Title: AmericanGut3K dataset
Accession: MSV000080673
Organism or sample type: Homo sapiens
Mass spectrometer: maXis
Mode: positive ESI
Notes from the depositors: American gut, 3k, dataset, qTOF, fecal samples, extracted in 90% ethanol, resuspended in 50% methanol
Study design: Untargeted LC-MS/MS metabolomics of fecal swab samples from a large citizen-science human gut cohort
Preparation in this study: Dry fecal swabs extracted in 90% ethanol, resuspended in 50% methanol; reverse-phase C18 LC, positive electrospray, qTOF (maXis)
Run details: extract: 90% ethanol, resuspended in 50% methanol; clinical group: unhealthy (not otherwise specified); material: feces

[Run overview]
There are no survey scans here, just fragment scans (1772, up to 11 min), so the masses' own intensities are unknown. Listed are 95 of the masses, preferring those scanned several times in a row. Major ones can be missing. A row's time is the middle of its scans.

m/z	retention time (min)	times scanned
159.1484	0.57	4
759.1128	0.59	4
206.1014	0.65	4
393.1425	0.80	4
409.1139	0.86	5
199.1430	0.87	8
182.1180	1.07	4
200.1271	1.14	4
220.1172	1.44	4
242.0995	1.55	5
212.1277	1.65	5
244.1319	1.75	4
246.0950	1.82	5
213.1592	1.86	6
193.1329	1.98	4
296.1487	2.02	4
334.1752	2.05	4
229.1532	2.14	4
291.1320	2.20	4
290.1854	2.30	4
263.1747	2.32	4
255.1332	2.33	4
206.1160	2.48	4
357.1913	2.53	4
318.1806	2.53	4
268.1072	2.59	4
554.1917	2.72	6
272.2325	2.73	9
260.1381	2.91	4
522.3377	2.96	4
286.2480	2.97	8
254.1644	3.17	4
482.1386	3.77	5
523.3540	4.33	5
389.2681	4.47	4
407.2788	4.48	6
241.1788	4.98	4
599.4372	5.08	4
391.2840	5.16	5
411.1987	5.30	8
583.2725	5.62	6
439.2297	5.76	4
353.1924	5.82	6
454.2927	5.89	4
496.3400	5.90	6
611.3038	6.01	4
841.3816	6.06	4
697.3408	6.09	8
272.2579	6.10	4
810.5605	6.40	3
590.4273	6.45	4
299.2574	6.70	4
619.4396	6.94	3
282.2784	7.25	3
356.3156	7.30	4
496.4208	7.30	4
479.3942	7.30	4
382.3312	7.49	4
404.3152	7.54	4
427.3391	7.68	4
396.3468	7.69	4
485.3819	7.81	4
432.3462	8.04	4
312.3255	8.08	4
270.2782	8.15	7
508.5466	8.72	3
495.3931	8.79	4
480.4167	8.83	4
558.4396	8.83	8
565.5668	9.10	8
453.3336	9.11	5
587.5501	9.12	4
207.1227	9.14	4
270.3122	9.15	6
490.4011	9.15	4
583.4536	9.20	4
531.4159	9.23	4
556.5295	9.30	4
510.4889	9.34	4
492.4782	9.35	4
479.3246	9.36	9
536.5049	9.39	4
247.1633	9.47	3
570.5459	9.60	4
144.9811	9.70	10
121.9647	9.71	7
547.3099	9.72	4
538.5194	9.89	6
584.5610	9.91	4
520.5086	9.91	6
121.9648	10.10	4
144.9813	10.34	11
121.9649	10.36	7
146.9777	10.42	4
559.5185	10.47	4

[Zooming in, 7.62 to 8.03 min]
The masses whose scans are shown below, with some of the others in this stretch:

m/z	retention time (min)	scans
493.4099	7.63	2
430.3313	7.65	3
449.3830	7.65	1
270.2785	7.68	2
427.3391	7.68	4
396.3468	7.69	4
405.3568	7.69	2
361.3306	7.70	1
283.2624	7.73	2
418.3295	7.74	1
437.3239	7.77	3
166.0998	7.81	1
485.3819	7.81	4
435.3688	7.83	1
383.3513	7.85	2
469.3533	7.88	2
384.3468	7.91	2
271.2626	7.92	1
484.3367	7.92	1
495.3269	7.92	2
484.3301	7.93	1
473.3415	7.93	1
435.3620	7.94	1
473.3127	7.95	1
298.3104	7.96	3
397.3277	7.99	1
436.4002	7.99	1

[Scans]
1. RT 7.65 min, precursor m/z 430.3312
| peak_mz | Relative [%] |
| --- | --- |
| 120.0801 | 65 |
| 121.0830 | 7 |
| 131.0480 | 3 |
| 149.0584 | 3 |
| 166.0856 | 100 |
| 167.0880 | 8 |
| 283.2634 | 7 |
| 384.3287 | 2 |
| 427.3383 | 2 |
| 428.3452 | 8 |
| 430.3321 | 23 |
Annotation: A weak lead: FA 18:1 amide of phenylalanine, C27H43NO3, [M+H]+.
Annotated peaks: 120.0801 C8H10N+; 166.0856 C9H12NO2+; 430.3321 precursor

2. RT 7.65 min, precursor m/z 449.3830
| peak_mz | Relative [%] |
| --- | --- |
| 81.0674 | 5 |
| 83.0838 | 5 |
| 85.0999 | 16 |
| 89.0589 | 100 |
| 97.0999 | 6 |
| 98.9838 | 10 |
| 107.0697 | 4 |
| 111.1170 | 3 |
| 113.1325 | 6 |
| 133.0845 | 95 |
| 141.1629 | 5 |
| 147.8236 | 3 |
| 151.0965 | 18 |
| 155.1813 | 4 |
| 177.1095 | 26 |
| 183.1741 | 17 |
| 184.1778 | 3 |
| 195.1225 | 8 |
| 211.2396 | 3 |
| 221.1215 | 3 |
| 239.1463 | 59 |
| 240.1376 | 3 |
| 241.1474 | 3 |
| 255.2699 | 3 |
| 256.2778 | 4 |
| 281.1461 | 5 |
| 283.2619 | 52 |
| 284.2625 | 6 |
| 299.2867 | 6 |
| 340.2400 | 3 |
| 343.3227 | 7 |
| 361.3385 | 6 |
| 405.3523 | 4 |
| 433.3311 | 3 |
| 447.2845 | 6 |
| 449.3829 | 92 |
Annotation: Ion C25H53O6+, likely [M+H]+ of C25H52O6; structure open. A better scan would help confirm this.
Ranked candidates for C25H52O6 [M+H]+: CCCCCCCCCCCCCCCOCCOCCOCCOCCOCCO (0.31); CCCCCCCCCCOCCOCCOCCOCCOCCOCCCCC (0.05); CCCCCCCCOCCOCCOCCOCCOCCOCCCCCCC (0.05); other (0.59)
Annotated peaks: 85.0999 C6H13+; 97.0999 C7H13+; 107.0697 C4H11O3+; 113.1325 C8H17+; 141.1629 C10H21+; 239.1463 C10H23O6+; 449.3829 precursor

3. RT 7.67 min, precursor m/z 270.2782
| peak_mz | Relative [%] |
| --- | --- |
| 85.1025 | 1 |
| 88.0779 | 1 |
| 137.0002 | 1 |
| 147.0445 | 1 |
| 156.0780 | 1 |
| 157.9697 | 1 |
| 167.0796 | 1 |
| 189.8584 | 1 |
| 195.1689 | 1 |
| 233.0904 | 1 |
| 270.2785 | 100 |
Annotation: The ion is C17H36NO+. A better scan would help confirm this.

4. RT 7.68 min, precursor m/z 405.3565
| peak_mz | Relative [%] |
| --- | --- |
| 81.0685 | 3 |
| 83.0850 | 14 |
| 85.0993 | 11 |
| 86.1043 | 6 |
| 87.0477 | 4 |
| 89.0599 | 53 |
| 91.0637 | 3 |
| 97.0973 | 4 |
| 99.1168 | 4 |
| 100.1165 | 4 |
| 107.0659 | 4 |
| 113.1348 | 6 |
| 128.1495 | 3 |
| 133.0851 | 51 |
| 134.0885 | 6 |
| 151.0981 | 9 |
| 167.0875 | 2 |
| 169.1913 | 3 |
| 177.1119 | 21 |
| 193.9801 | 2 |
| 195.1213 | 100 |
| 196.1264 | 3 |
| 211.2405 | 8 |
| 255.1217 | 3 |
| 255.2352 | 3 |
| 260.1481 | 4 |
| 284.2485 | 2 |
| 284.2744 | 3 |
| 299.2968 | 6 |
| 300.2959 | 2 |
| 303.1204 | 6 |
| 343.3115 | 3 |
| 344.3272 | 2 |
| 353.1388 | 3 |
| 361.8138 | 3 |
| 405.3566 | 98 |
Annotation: Ion C23H49O5+, likely [M+H]+ of C23H48O5; structure open. A better scan would help confirm this.
Ranked candidates for C23H48O5 [M+H]+: 2-[2-[2-(2-pentadecoxyethoxy)ethoxy]ethoxy]ethanol, CCCCCCCCCCCCCCCOCCOCCOCCOCCO (0.37); CC(C)CCCC(C)CCCC(C)CCOCCOCCOCCOCCO (0.03); other (0.60)
Annotated peaks: 83.0850 C6H11+; 195.1213 C8H19O5+; 211.2405 C15H31+; 405.3566 precursor

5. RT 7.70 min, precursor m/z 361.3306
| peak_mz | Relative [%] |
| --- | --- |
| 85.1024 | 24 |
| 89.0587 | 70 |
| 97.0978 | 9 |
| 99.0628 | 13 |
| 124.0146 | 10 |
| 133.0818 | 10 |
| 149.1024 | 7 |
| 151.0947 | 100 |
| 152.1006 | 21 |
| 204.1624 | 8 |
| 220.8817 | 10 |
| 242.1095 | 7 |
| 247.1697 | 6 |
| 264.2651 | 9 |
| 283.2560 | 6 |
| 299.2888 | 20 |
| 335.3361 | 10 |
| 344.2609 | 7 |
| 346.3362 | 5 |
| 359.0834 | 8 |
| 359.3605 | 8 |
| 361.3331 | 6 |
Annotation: Ion C21H45O4+, likely [M+H]+ of C21H44O4; structure open. A better scan would help confirm this.
Ranked candidates for C21H44O4 [M+H]+: 2-[2-(2-pentadecoxyethoxy)ethoxy]ethanol, CCCCCCCCCCCCCCCOCCOCCOCCO (0.35); 1-[2-[2-(2-heptoxyethoxy)ethoxy]ethoxy]octane, CCCCCCCCOCCOCCOCCOCCCCCCC (0.03); other (0.62)
Annotated peaks: 151.0947 C6H15O4+

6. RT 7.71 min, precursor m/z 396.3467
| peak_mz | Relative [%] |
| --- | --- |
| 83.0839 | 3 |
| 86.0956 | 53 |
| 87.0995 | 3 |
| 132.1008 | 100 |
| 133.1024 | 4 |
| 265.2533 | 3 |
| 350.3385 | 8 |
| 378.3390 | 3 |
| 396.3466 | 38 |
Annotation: [M+H]+ of FA 18:1 amide of leucine, C24H45NO3; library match, given at the level the spectrum supports. The chain is known only by its carbons and double bonds. (N-acyl amide).
Annotated peaks: 86.0956 C5H12N+; 132.1008 C6H14NO2+; 350.3385 C23H44NO+ (loss of CH2O2); 396.3466 precursor

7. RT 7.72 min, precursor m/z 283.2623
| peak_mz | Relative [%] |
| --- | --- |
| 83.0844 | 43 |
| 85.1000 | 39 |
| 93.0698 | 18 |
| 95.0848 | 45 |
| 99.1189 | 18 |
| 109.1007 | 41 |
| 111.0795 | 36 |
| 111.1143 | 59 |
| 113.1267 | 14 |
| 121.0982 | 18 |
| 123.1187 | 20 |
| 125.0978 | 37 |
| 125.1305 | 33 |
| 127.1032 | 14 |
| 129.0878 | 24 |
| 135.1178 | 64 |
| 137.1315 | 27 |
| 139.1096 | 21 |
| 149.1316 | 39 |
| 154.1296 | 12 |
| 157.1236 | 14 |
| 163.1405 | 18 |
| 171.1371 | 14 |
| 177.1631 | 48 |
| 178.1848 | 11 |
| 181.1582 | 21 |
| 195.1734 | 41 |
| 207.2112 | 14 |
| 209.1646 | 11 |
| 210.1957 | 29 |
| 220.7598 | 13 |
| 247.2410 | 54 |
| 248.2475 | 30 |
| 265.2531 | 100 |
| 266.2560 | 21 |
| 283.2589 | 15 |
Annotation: The ion is C18H35O2+.

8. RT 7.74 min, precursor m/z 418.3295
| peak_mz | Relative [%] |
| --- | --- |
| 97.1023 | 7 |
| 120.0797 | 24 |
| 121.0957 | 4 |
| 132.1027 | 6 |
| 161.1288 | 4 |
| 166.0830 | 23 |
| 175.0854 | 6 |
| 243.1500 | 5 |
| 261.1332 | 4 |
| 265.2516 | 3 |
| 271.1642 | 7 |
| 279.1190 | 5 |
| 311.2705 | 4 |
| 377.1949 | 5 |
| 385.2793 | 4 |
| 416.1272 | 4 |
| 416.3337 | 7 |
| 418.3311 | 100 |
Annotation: Comes out with scan 6, and together they fit one molecule, C24H45NO3, as [M+H]+ there and [M+Na]+ here. Going by this scan only: By mass alone: 121.0957 C4H13N2O2+, 120.0797 C8H10N+. Often a marker: 120.0797 (phenylalanine immonium); isomers are possible. Formula: undetermined. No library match.

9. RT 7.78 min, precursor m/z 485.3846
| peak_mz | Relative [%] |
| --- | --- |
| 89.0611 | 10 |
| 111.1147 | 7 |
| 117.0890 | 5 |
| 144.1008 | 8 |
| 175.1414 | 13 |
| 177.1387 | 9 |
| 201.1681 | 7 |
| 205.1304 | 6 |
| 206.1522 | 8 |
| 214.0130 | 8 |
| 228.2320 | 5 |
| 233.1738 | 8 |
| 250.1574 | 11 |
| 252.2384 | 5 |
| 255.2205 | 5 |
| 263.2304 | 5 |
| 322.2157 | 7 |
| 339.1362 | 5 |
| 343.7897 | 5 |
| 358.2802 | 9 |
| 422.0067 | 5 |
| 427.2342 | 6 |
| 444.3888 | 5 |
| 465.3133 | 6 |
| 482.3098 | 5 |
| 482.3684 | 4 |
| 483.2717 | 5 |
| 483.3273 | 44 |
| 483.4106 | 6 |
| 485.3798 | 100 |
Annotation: Best ion formula, uncertain: C28H53O6+. A better scan would help confirm this.

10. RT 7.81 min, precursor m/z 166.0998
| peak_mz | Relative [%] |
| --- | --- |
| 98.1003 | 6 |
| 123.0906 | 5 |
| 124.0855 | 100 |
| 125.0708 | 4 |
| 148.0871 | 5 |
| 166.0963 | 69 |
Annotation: Formula: undetermined. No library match.

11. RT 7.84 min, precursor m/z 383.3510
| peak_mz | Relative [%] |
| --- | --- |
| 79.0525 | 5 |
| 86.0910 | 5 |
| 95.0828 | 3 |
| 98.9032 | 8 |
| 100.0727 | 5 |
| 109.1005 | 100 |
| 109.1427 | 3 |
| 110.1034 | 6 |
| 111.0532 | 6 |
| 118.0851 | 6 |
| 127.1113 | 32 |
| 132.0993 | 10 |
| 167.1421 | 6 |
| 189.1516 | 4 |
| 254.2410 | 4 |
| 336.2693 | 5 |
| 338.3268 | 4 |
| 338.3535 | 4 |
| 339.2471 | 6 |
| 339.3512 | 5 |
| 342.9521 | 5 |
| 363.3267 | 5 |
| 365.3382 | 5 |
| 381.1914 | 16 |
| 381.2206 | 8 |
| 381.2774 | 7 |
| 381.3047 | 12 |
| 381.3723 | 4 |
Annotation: Ion C24H47O3+, likely [M+H]+ of C24H46O3; structure open.
Annotated peaks: 109.1005 C8H13+; 127.1113 C8H15O+; 167.1421 C11H19O+; 365.3382 C24H45O2+ (loss of H2O)

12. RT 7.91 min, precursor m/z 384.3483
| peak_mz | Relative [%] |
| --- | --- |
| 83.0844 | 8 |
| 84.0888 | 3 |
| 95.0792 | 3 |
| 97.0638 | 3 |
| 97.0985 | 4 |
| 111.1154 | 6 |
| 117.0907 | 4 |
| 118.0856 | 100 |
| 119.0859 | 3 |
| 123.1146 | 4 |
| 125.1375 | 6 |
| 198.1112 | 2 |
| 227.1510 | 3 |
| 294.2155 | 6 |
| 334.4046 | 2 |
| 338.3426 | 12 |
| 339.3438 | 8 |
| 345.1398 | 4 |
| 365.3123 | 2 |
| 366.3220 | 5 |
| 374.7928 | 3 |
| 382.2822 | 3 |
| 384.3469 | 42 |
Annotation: Ion C23H46NO3+, likely [M+H]+ of C23H45NO3; structure open. A better scan would help confirm this.
Annotated peaks: 83.0844 C6H11+; 111.1154 C8H15+; 118.0856 C5H12NO2+; 384.3469 precursor

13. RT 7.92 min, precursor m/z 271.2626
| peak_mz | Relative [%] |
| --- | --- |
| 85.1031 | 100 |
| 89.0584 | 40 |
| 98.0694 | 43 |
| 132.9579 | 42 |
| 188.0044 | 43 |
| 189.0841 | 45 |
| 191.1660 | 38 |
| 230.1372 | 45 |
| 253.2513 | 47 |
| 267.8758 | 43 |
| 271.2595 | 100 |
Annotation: Best ion formula, uncertain: C17H35O2+.

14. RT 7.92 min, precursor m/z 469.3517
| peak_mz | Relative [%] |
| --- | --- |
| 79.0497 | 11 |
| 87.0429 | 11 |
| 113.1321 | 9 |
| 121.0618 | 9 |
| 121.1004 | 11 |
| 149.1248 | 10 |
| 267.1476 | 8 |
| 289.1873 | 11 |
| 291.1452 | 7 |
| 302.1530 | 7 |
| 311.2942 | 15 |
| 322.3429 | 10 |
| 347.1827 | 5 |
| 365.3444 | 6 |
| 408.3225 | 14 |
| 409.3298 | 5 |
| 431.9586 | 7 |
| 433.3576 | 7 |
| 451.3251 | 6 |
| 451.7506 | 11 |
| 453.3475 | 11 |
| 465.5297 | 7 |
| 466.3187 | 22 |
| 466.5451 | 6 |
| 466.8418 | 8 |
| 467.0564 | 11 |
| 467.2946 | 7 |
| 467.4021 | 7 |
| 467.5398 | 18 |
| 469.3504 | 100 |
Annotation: Precursor loses C2H4O2 to 409.3298. By mass alone: 121.1004 C9H13+, 113.1321 C8H17+, 87.0429 C4H7O2+. Formula: undetermined. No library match.

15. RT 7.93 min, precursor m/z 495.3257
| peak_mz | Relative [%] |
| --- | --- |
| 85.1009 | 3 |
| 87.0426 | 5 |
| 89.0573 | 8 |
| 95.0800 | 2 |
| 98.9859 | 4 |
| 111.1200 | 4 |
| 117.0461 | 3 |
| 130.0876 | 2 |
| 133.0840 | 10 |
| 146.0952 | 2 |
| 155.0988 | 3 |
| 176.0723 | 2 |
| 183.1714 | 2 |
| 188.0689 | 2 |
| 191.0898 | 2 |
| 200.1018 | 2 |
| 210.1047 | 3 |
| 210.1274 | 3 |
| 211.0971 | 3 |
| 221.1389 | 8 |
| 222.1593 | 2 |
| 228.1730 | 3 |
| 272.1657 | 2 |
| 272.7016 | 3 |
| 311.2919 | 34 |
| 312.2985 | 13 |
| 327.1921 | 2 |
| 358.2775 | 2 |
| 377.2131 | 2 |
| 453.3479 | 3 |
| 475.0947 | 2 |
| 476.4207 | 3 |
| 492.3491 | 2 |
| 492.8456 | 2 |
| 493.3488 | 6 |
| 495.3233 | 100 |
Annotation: Best ion formula, uncertain: C26H48NaO7+. This ion alone may not settle the call.
Annotated peaks: 85.1009 C6H13+; 87.0426 C4H7O2+; 191.0898 C8H15O5+; 311.2919 C20H39O2+; 495.3233 precursor

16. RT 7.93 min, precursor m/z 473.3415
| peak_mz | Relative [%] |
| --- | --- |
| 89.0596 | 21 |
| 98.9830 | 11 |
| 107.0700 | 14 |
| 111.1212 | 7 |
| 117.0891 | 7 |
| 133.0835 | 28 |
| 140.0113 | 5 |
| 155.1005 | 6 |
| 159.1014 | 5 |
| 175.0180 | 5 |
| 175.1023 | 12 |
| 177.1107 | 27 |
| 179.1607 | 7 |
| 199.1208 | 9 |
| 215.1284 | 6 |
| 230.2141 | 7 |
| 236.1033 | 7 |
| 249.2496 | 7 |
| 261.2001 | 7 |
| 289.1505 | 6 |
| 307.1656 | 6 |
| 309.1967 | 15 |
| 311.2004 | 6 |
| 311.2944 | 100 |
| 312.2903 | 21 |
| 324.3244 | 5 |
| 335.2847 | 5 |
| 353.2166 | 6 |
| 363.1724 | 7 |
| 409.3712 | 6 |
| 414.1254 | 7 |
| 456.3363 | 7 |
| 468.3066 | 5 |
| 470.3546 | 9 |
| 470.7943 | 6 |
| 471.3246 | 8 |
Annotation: By mass alone: 107.0700 C4H11O3+, 89.0596 C4H9O2+. Often a marker: 89.0596 (polyethylene glycol unit); isomers are possible. Formula: undetermined. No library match.

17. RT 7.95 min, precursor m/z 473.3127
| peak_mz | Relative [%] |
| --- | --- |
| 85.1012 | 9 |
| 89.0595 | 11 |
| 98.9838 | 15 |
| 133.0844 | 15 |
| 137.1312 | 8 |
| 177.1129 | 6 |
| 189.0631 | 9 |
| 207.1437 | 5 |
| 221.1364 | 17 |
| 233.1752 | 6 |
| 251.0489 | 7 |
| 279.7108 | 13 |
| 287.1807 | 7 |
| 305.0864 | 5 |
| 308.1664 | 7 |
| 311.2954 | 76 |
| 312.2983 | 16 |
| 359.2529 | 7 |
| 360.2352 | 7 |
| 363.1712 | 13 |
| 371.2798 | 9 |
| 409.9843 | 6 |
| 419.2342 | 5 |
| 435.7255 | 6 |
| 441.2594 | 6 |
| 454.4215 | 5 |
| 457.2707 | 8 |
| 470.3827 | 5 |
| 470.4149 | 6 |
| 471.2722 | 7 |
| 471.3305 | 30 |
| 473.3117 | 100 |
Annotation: By mass alone: 137.1312 C10H17+, 89.0595 C4H9O2+, 85.1012 C6H13+. Formula: undetermined. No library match.

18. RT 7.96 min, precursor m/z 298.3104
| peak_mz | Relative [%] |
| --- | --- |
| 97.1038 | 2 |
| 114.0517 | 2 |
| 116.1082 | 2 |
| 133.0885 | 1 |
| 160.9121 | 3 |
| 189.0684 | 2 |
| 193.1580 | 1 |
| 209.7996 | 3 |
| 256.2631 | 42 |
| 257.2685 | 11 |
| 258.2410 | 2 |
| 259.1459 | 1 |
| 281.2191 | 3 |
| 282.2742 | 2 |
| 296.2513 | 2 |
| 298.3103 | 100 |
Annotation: Ion C19H40NO+, likely [M+H]+ of C19H39NO; structure open. Class: Fatty Acyls. A better scan would help confirm this.
Ranked candidates for C19H39NO [M+H]+: Hexadecanoic acid propylamide, CCCCCCCCCCCCCCCC(=O)NCCC (0.20); N,N-dimethylheptadecanamide, CCCCCCCCCCCCCCCCC(=O)N(C)C (0.10); other (0.70)
Annotated peaks: 256.2631 C16H34NO+ (loss of C3H6); 298.3103 precursor

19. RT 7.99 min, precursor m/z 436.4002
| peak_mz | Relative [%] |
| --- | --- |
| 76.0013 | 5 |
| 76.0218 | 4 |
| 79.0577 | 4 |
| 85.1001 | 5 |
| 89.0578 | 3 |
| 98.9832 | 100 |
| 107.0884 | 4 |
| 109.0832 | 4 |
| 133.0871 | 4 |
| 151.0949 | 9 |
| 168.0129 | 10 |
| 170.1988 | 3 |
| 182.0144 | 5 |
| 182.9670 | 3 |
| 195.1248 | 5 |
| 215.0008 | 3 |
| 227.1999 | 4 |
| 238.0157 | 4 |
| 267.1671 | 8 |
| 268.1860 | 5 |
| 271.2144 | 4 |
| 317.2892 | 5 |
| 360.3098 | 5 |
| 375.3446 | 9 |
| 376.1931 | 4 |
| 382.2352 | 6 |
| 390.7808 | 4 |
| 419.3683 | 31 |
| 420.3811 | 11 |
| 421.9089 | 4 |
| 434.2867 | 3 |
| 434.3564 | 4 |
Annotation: Best ion formula, uncertain: C24H54NO5+. A better scan would help confirm this. Much of the strong signal is not assigned to this ion.

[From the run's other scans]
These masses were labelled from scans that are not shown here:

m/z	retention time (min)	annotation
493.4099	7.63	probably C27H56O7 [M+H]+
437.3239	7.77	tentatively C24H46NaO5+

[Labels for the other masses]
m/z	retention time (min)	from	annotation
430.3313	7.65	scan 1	tentatively FA 18:1 amide of phenylalanine, C27H43NO3 [M+H]+
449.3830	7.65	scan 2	probably C25H52O6 [M+H]+
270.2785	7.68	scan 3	probably C17H36NO+
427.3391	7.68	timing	probably [M+Na]+ of the molecule that gives 405.3568 (C23H48O5)
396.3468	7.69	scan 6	putatively FA 18:1 amide of leucine, C24H45NO3 [M+H]+
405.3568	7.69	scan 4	probably C23H48O5 [M+H]+
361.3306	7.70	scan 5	probably C21H44O4 [M+H]+
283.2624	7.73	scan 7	probably C18H35O2+
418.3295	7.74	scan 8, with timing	probably [M+Na]+ of the molecule that gives 396.3468 (putatively FA 18:1 amide of leucine)
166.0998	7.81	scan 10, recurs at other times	unknown (perhaps background, or a peak's tail)
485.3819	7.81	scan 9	tentatively C28H53O6+
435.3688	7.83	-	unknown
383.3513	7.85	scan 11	probably C24H46O3 [M+H]+
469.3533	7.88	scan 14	unknown
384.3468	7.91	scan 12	probably C23H45NO3 [M+H]+
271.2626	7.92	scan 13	tentatively C17H35O2+
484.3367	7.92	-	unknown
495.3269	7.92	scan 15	tentatively C26H48NaO7+
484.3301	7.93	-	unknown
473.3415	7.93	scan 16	unknown
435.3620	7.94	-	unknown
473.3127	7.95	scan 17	unknown
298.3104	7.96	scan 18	probably C19H39NO [M+H]+
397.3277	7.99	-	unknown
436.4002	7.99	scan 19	tentatively C24H54NO5+ (the spectrum may be mixed)

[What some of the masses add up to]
- At 7.69 min, 2 masses probably come from one molecule, putatively FA 18:1 amide of leucine (C24H45NO3): 396.3468 [M+H]+ and 418.3295 [M+Na]+.
- At 7.69 min, 2 masses probably come from one molecule, C23H48O5: 405.3568 [M+H]+ and 427.3391 [M+Na]+.